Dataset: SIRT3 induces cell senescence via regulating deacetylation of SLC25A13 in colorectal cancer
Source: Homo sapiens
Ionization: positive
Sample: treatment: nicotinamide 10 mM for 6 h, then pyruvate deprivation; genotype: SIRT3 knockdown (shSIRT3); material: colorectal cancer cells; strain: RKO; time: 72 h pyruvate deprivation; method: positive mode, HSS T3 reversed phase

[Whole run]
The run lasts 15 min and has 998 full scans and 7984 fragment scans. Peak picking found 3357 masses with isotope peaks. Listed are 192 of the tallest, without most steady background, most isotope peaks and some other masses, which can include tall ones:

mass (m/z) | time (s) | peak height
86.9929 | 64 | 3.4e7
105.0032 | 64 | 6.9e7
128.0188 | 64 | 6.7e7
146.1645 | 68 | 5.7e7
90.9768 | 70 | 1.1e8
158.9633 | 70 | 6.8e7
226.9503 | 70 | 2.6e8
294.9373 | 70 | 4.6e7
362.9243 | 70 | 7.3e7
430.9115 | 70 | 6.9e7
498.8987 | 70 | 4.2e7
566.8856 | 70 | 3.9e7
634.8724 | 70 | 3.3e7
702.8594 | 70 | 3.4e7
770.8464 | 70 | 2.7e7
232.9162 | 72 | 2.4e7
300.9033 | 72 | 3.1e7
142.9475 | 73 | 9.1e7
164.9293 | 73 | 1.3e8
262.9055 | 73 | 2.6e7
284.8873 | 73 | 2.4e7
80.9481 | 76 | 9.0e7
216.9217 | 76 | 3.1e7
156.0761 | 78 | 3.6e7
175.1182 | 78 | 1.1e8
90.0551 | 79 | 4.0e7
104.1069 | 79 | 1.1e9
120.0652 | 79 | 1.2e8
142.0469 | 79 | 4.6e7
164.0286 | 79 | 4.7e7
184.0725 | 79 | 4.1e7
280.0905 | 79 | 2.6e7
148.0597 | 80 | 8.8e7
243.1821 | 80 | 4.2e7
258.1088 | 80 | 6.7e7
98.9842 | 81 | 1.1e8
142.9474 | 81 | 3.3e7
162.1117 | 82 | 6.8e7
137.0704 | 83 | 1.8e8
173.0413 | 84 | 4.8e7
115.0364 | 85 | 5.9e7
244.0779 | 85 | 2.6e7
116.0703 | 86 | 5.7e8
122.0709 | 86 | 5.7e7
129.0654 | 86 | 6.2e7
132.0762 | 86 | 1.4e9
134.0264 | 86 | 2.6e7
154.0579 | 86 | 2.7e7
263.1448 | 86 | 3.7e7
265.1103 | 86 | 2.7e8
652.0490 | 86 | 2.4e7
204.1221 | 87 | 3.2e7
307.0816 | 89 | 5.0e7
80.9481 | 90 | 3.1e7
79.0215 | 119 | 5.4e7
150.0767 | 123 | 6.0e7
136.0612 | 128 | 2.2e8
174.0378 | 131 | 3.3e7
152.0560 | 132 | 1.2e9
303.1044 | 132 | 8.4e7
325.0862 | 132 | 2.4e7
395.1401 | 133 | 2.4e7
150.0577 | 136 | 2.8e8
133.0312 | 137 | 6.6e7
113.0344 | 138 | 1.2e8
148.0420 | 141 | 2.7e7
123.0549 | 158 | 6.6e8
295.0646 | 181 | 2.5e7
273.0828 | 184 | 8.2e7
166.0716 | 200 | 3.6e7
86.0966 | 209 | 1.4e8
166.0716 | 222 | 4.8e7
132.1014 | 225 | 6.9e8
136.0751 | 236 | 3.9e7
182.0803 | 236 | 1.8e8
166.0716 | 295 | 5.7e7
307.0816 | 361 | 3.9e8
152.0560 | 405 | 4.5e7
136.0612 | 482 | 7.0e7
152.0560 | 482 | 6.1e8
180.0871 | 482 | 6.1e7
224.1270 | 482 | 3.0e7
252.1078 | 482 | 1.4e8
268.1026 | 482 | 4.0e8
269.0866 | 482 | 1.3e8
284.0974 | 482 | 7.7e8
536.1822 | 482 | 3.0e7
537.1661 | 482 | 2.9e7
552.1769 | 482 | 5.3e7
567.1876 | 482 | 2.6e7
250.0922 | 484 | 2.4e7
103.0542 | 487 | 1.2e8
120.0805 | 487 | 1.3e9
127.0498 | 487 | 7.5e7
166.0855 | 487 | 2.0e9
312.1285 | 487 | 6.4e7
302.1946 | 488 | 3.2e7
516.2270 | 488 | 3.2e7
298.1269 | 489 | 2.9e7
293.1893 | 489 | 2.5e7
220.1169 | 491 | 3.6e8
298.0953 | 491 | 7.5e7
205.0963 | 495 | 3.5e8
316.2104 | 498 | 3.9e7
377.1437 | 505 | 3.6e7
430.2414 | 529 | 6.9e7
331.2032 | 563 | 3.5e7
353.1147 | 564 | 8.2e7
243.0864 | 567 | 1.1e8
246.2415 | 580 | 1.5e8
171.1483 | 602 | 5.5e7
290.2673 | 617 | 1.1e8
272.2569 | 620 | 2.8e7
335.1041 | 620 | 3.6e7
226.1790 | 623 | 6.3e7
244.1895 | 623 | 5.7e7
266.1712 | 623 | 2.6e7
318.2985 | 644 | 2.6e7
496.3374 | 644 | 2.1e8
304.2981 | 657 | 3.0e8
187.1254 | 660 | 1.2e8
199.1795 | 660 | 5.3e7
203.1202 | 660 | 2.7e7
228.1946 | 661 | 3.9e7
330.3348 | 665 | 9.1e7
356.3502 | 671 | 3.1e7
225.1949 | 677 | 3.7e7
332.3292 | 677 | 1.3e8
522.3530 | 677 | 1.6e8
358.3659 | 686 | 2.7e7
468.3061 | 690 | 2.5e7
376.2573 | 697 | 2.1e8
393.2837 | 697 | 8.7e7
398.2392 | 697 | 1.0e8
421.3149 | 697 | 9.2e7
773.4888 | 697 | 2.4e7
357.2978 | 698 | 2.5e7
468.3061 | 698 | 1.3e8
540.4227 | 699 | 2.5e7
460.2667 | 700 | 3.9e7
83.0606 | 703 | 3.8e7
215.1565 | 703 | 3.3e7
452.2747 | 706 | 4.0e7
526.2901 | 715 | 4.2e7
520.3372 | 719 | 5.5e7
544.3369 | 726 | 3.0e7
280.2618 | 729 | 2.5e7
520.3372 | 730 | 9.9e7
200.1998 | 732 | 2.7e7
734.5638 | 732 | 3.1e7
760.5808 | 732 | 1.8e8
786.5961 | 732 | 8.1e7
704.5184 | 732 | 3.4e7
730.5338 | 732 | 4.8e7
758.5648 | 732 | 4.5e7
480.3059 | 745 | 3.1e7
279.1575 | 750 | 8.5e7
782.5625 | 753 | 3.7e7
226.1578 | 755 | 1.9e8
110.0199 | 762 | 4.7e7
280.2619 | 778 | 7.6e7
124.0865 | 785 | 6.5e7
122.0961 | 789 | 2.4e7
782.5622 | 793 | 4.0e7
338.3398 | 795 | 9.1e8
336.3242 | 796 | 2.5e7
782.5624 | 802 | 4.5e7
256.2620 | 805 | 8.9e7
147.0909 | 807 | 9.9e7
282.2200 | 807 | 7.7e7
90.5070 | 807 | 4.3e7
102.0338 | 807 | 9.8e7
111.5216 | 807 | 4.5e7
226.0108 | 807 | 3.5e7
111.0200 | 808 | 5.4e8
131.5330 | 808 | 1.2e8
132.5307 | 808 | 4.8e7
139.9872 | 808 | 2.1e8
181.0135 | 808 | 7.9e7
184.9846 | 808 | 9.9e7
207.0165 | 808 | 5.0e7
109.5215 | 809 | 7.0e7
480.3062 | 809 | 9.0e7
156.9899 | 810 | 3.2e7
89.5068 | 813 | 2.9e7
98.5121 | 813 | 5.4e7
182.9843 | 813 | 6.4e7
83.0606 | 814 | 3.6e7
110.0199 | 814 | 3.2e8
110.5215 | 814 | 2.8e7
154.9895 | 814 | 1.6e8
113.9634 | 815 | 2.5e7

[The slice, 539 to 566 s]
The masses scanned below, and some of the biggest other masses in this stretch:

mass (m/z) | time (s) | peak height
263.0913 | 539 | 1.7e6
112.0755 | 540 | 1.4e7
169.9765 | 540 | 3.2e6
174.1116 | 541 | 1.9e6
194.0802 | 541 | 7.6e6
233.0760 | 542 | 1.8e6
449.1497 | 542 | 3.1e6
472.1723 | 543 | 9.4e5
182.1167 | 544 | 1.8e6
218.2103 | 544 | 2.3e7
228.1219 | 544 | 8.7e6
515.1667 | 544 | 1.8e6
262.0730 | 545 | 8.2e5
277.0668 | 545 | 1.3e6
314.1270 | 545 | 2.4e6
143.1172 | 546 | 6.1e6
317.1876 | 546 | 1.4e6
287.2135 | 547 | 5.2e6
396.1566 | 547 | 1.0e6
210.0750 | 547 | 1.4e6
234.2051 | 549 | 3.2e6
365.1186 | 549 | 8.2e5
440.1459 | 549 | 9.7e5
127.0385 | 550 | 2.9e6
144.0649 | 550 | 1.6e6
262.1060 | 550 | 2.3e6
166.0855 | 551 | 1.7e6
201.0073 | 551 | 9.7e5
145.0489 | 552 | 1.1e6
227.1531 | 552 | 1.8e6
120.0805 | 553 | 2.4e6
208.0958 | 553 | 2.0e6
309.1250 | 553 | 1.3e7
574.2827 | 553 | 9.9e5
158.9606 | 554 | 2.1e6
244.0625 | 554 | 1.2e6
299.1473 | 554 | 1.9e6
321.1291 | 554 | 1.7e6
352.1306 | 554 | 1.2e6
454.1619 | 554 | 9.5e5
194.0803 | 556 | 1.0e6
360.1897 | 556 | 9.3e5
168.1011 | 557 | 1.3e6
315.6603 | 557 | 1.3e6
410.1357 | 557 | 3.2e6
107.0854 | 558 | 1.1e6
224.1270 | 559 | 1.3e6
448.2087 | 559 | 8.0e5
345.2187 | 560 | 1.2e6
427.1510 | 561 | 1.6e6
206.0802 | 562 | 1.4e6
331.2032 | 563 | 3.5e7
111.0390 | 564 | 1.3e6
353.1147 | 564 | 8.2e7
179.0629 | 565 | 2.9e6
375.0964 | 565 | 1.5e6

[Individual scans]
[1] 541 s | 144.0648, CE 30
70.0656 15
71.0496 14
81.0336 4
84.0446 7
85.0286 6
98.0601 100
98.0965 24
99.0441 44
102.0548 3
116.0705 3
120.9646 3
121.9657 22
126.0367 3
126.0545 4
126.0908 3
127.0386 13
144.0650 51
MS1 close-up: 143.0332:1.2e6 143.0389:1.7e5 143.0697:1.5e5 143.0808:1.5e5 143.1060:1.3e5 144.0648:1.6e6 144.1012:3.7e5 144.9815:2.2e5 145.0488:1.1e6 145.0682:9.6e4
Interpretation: Ion formula C6H10NO3+; adduct and structure open. Confidence 1.00.
Peak assignments: 70.0656 = C4H8N+ | 71.0496 = C4H7O+ | 84.0446 = C4H6NO+ | 85.0286 = C4H5O2+ | 98.0601 = C5H8NO+ | 99.0441 = C5H7O2+ | 127.0386 = C6H7O3+ | 144.0650 = C6H10NO3+ precursor

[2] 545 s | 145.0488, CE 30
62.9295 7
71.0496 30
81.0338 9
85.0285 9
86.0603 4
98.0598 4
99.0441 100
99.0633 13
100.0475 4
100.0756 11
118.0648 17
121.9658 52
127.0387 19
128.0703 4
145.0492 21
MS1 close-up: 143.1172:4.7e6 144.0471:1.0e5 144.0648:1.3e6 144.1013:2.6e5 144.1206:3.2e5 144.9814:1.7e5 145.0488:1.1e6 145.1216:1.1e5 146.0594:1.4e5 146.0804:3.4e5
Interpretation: Ion formula C6H9O4+; adduct and structure open. Confidence 1.00.
Peak assignments: 71.0496 = C4H7O+ | 81.0338 = C5H5O+ | 85.0285 = C4H5O2+ | 99.0441 = C5H7O2+ | 127.0387 = C6H7O3+ | 145.0492 = C6H9O4+ precursor

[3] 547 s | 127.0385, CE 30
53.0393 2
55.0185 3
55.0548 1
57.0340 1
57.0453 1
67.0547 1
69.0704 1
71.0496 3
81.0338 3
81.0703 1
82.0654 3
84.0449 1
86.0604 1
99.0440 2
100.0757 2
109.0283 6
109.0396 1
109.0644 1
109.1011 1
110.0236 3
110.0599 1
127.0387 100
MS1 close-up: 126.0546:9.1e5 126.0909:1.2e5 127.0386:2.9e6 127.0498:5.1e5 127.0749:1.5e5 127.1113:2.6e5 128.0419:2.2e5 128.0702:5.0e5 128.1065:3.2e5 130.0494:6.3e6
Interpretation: Ion formula C6H7O3+; adduct and structure open. Confidence 1.00.
Peak assignments: 53.0393 = C4H5+ | 55.0185 = C3H3O+ | 55.0548 = C4H7+ | 57.0340 = C3H5O+ | 71.0496 = C4H7O+ | 81.0338 = C5H5O+ | 99.0440 = C5H7O2+ | 109.0283 = C6H5O2+ | 127.0387 = C6H7O3+ precursor

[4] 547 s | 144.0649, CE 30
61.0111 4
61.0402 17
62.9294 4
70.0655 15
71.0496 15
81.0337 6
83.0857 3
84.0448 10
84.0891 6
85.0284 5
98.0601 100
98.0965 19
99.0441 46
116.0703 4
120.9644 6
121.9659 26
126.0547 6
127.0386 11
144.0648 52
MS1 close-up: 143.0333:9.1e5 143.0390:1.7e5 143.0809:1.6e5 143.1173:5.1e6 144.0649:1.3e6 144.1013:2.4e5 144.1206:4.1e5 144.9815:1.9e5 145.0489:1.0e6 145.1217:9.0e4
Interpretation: Ion formula C6H10NO3+; adduct and structure open. Confidence 1.00.
Peak assignments: 70.0655 = C4H8N+ | 71.0496 = C4H7O+ | 81.0337 = C5H5O+ | 84.0448 = C4H6NO+ | 85.0284 = C4H5O2+ | 98.0601 = C5H8NO+ | 99.0441 = C5H7O2+ | 126.0547 = C6H8NO2+ | 127.0386 = C6H7O3+ | 144.0648 = C6H10NO3+ precursor

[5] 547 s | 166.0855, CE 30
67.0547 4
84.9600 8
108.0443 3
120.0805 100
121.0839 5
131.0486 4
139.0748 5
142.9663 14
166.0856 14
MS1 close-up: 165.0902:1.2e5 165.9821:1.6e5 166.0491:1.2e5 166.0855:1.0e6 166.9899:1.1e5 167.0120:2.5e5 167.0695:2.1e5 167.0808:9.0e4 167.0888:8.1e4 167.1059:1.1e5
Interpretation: Ion formula C9H12NO2+; adduct and structure open. Confidence 1.00. Likely class: Carboxylic acids and derivatives.
Peak assignments: 67.0547 = C5H7+ | 120.0805 = C8H10N+ | 131.0486 = C9H7O+ | 139.0748 = C8H11O2+ | 166.0856 = C9H12NO2+ precursor

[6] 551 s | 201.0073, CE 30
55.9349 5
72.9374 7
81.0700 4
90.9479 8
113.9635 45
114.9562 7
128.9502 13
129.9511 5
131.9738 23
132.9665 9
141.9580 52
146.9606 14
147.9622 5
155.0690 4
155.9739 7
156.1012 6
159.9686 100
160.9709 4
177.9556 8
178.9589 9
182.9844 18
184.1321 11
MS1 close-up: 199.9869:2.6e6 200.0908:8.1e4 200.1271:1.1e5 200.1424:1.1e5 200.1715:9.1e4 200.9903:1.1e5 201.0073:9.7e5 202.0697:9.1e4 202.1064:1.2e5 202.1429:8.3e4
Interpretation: Reads as inorganic or metal-containing ion. Confidence 0.80.

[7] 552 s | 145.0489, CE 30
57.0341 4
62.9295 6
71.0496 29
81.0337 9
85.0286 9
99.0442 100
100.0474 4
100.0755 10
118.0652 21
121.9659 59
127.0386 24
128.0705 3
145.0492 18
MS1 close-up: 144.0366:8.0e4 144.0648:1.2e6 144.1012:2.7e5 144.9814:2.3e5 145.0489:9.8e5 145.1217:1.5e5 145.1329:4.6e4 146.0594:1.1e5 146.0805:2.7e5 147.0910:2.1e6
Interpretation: Ion formula C6H9O4+; adduct and structure open. Confidence 1.00.
Peak assignments: 71.0496 = C4H7O+ | 81.0337 = C5H5O+ | 85.0286 = C4H5O2+ | 99.0442 = C5H7O2+ | 127.0386 = C6H7O3+ | 145.0492 = C6H9O4+ precursor

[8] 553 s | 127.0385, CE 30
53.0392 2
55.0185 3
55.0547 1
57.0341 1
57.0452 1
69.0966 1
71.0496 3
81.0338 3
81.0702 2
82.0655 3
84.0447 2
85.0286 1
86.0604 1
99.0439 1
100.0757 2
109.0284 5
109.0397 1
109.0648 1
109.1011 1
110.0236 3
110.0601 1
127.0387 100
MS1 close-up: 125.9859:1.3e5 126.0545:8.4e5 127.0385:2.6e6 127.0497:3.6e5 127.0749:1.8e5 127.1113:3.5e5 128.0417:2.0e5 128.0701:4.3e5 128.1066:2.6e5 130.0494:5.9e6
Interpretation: Ion formula C6H7O3+; adduct and structure open. Confidence 1.00.
Peak assignments: 53.0392 = C4H5+ | 55.0185 = C3H3O+ | 55.0547 = C4H7+ | 57.0341 = C3H5O+ | 71.0496 = C4H7O+ | 81.0338 = C5H5O+ | 85.0286 = C4H5O2+ | 99.0439 = C5H7O2+ | 109.0284 = C6H5O2+ | 127.0387 = C6H7O3+ precursor

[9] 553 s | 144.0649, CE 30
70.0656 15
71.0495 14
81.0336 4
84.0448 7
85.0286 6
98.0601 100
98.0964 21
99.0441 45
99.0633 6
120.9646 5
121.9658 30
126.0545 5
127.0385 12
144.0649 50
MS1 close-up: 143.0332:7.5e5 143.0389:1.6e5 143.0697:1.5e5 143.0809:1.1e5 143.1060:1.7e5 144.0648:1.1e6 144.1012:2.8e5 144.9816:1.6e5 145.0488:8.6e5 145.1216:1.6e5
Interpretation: Ion formula C6H10NO3+; adduct and structure open. Confidence 1.00.
Peak assignments: 70.0656 = C4H8N+ | 71.0495 = C4H7O+ | 81.0336 = C5H5O+ | 84.0448 = C4H6NO+ | 85.0286 = C4H5O2+ | 98.0601 = C5H8NO+ | 99.0441 = C5H7O2+ | 126.0545 = C6H8NO2+ | 127.0385 = C6H7O3+ | 144.0649 = C6H10NO3+ precursor

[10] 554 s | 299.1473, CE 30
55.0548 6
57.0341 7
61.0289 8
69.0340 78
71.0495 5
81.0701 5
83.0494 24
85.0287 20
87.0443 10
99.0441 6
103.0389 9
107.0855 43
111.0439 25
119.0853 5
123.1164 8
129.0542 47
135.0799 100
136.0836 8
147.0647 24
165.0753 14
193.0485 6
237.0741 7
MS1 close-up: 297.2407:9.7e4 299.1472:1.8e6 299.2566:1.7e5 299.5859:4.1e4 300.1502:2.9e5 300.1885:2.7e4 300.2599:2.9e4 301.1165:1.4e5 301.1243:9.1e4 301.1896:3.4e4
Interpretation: C15H23O6+; most likely C15H22O6 as [M+H]+. No structure assigned. Confidence 0.97.
Peak assignments: 55.0548 = C4H7+ | 57.0341 = C3H5O+ | 61.0289 = C2H5O2+ | 69.0340 = C4H5O+ | 71.0495 = C4H7O+ | 81.0701 = C6H9+ | 83.0494 = C5H7O+ | 85.0287 = C4H5O2+ | 87.0443 = C4H7O2+ | 99.0441 = C5H7O2+ | 103.0389 = C4H7O3+ | 107.0855 = C8H11+ | 111.0439 = C6H7O2+ | 119.0853 = C9H11+ | 123.1164 = C9H15+ | 129.0542 = C6H9O3+ | 135.0799 = C9H11O+ | 147.0647 = C6H11O4+ | 165.0753 = C6H13O5+
Candidates for C15H22O6 [M+H]+, with the chance of each: Cc1ccc(C2OCC(O)C(C(O)C(O)CO)O2)cc1C, p=0.14 | Cc1ccc(C2OC(CO)C(O)C(C(O)CO)O2)cc1C, p=0.11 | Cc1ccc(C2OCC(O)C(C(O)C(O)CO)O2)c(C)c1, p=0.05 | something else, p=0.70

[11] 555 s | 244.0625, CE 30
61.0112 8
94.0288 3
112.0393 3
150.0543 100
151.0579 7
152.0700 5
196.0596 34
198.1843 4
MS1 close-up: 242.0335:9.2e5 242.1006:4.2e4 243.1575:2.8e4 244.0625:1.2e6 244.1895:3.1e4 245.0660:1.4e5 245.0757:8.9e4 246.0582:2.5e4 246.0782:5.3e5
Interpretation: C10H14NO4S+; most likely C10H13NO4S as [M+H]+. No structure assigned. Confidence 0.85. Likely class: Carboxylic acids and derivatives.
Peak assignments: 61.0112 = C2H5S+ | 150.0543 = C8H8NO2+ | 152.0700 = C8H10NO2+ | 196.0596 = C9H10NO4+
Candidates for C10H13NO4S [M+H]+, with the chance of each: CSCCC(C(=O)O)N1C(=O)C=C(C)C1=O, p=0.31 | 2-(furan-2-carbonylamino)-4-methylsulfanylbutanoic acid, CSCCC(NC(=O)c1ccco1)C(=O)O, p=0.08 | something else, p=0.61

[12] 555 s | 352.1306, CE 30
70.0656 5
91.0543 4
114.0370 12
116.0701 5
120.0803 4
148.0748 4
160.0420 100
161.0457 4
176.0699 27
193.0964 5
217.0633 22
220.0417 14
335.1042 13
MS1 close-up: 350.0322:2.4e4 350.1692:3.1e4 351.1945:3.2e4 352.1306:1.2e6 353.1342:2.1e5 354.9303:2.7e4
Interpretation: Ion formula C16H22N3O4S+; adduct and structure open. Confidence 1.00.
Peak assignments: 70.0656 = C4H8N+ | 114.0370 = C5H8NS+ | 116.0701 = C5H10NO2+ | 120.0803 = C8H10N+ | 148.0748 = C9H10NO+ | 160.0420 = C6H10NO2S+ | 176.0699 = C10H10NO2+ | 193.0964 = C10H13N2O2+ | 217.0633 = C8H13N2O3S+ | 220.0417 = C11H10NO2S+ | 335.1042 = C16H19N2O4S+

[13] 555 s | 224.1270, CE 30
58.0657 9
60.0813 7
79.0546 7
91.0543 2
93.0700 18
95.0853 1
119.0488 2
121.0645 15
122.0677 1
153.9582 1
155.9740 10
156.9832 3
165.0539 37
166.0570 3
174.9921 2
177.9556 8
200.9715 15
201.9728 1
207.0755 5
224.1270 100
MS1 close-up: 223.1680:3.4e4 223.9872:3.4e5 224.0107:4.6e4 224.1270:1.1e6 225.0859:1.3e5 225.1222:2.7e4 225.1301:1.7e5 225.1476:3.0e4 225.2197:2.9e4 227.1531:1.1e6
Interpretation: Ion formula C12H18NO3+; adduct and structure open. Confidence 1.00.
Peak assignments: 58.0657 = C3H8N+ | 60.0813 = C3H10N+ | 79.0546 = C6H7+ | 91.0543 = C7H7+ | 93.0700 = C7H9+ | 119.0488 = C8H7O+ | 121.0645 = C8H9O+ | 165.0539 = C9H9O3+ | 224.1270 = C12H18NO3+ precursor

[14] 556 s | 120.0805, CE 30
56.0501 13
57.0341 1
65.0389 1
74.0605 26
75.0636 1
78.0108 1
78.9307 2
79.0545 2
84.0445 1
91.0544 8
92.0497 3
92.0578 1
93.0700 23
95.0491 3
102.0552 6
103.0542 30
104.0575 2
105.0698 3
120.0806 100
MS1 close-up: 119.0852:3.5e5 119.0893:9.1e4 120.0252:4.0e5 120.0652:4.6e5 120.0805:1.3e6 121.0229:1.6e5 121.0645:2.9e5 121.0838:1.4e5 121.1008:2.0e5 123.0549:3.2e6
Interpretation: Ion formula C8H10N+; adduct and structure open. Possibly formed in the source. Confidence 1.00.
Peak assignments: 56.0501 = C3H6N+ | 79.0545 = C6H7+ | 91.0544 = C7H7+ | 92.0497 = C6H6N+ | 93.0700 = C7H9+ | 103.0542 = C8H7+ | 120.0806 = C8H10N+ precursor

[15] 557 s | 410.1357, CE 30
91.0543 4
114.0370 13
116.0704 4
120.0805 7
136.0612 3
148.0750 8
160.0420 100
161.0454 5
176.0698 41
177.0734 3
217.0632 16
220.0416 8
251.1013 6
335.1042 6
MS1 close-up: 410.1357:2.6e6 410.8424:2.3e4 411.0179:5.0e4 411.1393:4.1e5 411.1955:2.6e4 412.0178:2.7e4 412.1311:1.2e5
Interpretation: C18H24N3O6S+; most likely C18H23N3O6S as [M+H]+. No structure assigned. Confidence 0.93.
Peak assignments: 91.0543 = C7H7+ | 114.0370 = C5H8NS+ | 120.0805 = C8H10N+ | 148.0750 = C9H10NO+ | 160.0420 = C6H10NO2S+ | 176.0698 = C10H10NO2+ | 220.0416 = C11H10NO2S+ | 251.1013 = C12H15N2O4+
Candidates for C18H23N3O6S [M+H]+, with the chance of each: CC1(C)SC(C(NC(=O)Cc2ccccc2)C(=O)NCC(=O)O)NC1C(=O)O (in silico), p=0.22 | something else, p=0.78

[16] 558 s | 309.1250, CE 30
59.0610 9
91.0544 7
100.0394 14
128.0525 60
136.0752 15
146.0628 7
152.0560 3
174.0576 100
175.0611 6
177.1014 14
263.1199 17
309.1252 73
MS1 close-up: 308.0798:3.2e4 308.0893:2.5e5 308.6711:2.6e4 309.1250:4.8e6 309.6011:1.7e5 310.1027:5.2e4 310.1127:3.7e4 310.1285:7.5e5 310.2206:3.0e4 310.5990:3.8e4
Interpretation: Ion formula C15H21N2O3S+; adduct and structure open. Confidence 1.00. Likely class: Carboxylic acids and derivatives.
Peak assignments: 59.0610 = C2H7N2+ | 91.0544 = C7H7+ | 100.0394 = C4H6NO2+ | 128.0525 = C6H10NS+ | 136.0752 = C8H10NO+ | 146.0628 = C6H12NOS+ | 174.0576 = C7H12NO2S+ | 177.1014 = C10H13N2O+ | 263.1199 = C14H19N2OS+ | 309.1252 = C15H21N2O3S+ precursor

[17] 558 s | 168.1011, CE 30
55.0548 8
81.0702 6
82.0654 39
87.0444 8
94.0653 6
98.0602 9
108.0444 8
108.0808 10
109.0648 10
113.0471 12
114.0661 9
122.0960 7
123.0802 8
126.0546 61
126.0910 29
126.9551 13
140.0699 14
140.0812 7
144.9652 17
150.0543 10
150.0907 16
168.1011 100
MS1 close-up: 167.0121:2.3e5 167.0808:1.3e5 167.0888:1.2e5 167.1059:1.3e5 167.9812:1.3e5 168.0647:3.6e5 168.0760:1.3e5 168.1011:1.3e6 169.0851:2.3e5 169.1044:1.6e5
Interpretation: Ion formula C9H14NO2+; adduct and structure open. Confidence 0.92.
Peak assignments: 55.0548 = C4H7+ | 81.0702 = C6H9+ | 82.0654 = C5H8N+ | 87.0444 = C4H7O2+ | 94.0653 = C6H8N+ | 98.0602 = C5H8NO+ | 108.0444 = C6H6NO+ | 108.0808 = C7H10N+ | 109.0648 = C7H9O+ | 122.0960 = C8H12N+ | 123.0802 = C8H11O+ | 126.0546 = C6H8NO2+ | 126.0910 = C7H12NO+ | 140.0699 = C7H10NO2+ | 150.0907 = C9H12NO+ | 168.1011 = C9H14NO2+ precursor

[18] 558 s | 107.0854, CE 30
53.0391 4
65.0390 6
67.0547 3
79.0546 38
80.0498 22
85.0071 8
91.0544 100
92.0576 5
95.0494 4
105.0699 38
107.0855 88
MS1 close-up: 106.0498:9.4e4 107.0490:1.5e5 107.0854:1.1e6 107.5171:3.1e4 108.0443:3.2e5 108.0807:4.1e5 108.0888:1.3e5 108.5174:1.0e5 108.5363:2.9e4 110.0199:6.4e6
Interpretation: Ion formula C8H11+; adduct and structure open. Confidence 1.00.
Peak assignments: 65.0390 = C5H5+ | 79.0546 = C6H7+ | 91.0544 = C7H7+ | 107.0855 = C8H11+ precursor
Candidates for C8H12O [M+H-H2O]+, with the chance of each: 2,5-dimethylcyclohexa-2,4-dien-1-ol, CC1=CC=C(C)C(O)C1, p=0.07 | 1,5-dimethylcyclohexa-2,4-dien-1-ol, CC1=CC=CC(C)(O)C1, p=0.06 | 1,4-dimethylcyclohexa-2,4-dien-1-ol, CC1=CCC(C)(O)C=C1, p=0.05 | something else, p=0.82

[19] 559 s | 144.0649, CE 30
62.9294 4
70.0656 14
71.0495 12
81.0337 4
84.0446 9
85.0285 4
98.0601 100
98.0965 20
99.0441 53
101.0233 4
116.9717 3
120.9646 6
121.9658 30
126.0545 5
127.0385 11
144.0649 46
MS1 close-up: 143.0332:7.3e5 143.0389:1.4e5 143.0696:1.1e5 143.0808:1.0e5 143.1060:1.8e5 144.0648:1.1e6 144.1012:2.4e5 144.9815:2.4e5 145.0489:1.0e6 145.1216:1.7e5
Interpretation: Ion formula C6H10NO3+; adduct and structure open. Confidence 1.00.
Peak assignments: 70.0656 = C4H8N+ | 71.0495 = C4H7O+ | 81.0337 = C5H5O+ | 84.0446 = C4H6NO+ | 85.0285 = C4H5O2+ | 98.0601 = C5H8NO+ | 99.0441 = C5H7O2+ | 126.0545 = C6H8NO2+ | 127.0385 = C6H7O3+ | 144.0649 = C6H10NO3+ precursor

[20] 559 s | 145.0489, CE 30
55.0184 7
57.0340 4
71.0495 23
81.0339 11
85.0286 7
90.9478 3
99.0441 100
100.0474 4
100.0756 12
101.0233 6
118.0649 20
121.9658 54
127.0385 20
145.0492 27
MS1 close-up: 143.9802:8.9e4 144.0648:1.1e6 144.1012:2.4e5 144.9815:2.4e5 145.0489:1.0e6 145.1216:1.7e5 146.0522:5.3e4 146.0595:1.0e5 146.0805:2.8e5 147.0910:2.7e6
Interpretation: Ion formula C6H9O4+; adduct and structure open. Confidence 1.00.
Peak assignments: 55.0184 = C3H3O+ | 71.0495 = C4H7O+ | 81.0339 = C5H5O+ | 85.0286 = C4H5O2+ | 99.0441 = C5H7O2+ | 101.0233 = C4H5O3+ | 127.0385 = C6H7O3+ | 145.0492 = C6H9O4+ precursor

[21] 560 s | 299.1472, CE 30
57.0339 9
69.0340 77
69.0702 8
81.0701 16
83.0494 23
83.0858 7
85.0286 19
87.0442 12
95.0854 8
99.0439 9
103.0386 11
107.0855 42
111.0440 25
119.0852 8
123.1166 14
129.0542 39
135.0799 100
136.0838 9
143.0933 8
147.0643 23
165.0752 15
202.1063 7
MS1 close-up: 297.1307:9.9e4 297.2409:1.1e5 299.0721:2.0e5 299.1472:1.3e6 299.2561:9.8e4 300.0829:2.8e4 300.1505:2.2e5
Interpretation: C15H23O6+; most likely C15H22O6 as [M+H]+. No structure assigned. Confidence 0.96.
Peak assignments: 57.0339 = C3H5O+ | 69.0340 = C4H5O+ | 69.0702 = C5H9+ | 81.0701 = C6H9+ | 83.0494 = C5H7O+ | 83.0858 = C6H11+ | 85.0286 = C4H5O2+ | 87.0442 = C4H7O2+ | 95.0854 = C7H11+ | 99.0439 = C5H7O2+ | 103.0386 = C4H7O3+ | 107.0855 = C8H11+ | 111.0440 = C6H7O2+ | 119.0852 = C9H11+ | 123.1166 = C9H15+ | 129.0542 = C6H9O3+ | 135.0799 = C9H11O+ | 147.0643 = C6H11O4+ | 165.0752 = C6H13O5+
Candidates for C15H22O6 [M+H]+, with the chance of each: Cc1ccc(C2OCC(O)C(C(O)C(O)CO)O2)cc1C, p=0.14 | Cc1ccc(C2OC(CO)C(O)C(C(O)CO)O2)cc1C, p=0.11 | Cc1ccc(C2OCC(O)C(C(O)C(O)CO)O2)c(C)c1, p=0.05 | something else, p=0.70

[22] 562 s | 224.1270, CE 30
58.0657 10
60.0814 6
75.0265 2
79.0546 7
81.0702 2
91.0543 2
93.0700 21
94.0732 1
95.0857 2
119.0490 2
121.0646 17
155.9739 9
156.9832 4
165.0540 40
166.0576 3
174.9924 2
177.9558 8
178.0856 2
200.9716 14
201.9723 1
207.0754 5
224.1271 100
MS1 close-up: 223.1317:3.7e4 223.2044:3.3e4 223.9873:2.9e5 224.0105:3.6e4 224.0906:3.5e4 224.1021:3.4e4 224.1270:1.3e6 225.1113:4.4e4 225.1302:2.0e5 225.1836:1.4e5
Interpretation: Ion formula C12H18NO3+; adduct and structure open. Confidence 1.00.
Peak assignments: 58.0657 = C3H8N+ | 60.0814 = C3H10N+ | 79.0546 = C6H7+ | 81.0702 = C6H9+ | 91.0543 = C7H7+ | 93.0700 = C7H9+ | 95.0857 = C7H11+ | 119.0490 = C8H7O+ | 121.0646 = C8H9O+ | 165.0540 = C9H9O3+ | 178.0856 = C10H12NO2+ | 224.1271 = C12H18NO3+ precursor

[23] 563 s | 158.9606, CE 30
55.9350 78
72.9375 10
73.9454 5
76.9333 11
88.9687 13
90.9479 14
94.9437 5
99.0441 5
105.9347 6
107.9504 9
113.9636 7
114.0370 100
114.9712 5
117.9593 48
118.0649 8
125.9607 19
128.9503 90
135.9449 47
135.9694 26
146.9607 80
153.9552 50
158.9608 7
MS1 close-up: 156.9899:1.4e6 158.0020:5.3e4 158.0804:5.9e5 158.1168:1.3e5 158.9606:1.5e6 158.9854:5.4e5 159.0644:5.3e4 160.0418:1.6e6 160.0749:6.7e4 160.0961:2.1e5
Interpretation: Reads as inorganic or metal-containing ion. Confidence 0.80.

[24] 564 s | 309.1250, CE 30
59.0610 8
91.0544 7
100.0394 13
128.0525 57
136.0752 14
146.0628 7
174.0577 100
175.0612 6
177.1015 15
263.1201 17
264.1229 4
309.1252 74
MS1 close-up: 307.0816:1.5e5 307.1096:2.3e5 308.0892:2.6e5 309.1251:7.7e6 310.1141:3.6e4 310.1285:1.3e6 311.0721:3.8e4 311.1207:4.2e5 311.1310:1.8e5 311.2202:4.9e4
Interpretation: Ion formula C15H21N2O3S+; adduct and structure open. Confidence 1.00.
Peak assignments: 59.0610 = C2H7N2+ | 91.0544 = C7H7+ | 100.0394 = C4H6NO2+ | 128.0525 = C6H10NS+ | 136.0752 = C8H10NO+ | 146.0628 = C6H12NOS+ | 174.0577 = C7H12NO2S+ | 177.1015 = C10H13N2O+ | 263.1201 = C14H19N2OS+ | 309.1252 = C15H21N2O3S+ precursor

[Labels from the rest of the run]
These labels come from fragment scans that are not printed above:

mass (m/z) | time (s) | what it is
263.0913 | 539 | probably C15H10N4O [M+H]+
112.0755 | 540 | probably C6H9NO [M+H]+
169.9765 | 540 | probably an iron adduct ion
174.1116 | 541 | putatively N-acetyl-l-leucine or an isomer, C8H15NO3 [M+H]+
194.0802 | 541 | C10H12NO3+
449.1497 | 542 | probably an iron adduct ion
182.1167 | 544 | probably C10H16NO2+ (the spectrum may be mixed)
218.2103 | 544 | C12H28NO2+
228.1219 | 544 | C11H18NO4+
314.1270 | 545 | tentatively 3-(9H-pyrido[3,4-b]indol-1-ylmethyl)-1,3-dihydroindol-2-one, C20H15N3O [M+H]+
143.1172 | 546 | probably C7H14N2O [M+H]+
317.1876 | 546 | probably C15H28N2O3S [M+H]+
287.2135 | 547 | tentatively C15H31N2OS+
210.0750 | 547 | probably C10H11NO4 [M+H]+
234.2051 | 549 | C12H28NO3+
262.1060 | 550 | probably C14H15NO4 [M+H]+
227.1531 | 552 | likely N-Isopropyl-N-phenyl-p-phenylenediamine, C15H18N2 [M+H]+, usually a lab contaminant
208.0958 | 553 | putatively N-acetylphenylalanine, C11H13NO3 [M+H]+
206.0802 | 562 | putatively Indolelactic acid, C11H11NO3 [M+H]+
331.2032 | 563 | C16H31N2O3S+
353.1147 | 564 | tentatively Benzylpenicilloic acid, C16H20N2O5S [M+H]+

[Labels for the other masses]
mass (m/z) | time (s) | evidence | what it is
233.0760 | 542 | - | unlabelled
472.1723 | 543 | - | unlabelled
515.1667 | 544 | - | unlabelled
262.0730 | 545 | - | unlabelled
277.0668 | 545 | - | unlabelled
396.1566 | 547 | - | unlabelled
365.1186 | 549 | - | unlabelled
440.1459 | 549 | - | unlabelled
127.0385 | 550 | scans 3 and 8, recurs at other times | C6H7O3+ (perhaps background, or a peak's tail)
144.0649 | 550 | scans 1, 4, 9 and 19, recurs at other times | C6H10NO3+ (perhaps background, or a peak's tail)
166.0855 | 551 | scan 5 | C9H12NO2+
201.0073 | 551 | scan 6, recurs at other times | probably an inorganic or metal-containing ion (perhaps background, or a peak's tail)
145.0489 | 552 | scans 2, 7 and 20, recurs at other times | C6H9O4+ (perhaps background, or a peak's tail)
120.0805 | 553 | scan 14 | C8H10N+
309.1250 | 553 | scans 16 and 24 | C15H21N2O3S+
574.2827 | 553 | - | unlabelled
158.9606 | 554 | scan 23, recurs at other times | probably an inorganic or metal-containing ion (perhaps background, or a peak's tail)
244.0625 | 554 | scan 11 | probably C10H13NO4S [M+H]+
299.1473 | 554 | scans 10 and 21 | probably C15H22O6 [M+H]+
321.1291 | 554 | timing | probably [M+Na]+ of the molecule that gives 299.1473 (C15H22O6)
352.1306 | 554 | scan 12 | C16H22N3O4S+
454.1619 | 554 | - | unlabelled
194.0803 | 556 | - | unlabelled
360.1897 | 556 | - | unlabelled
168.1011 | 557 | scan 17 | C9H14NO2+
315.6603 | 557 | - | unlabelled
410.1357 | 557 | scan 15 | probably C18H23N3O6S [M+H]+
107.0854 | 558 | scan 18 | C8H11+
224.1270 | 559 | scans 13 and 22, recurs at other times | C12H18NO3+ (perhaps background, or a peak's tail)
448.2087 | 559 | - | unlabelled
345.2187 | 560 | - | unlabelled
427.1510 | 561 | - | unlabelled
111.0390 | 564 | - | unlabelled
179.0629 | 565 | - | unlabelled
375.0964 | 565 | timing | probably [M+Na]+ of the molecule that gives 353.1147 (tentatively Benzylpenicilloic acid)

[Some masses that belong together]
- At 554 s, 2 masses probably come from one molecule, C15H22O6: 299.1473 [M+H]+ and 321.1291 [M+Na]+.
- At 564 s, 2 masses probably come from one molecule, tentatively Benzylpenicilloic acid (C16H20N2O5S): 353.1147 [M+H]+ and 375.0964 [M+Na]+.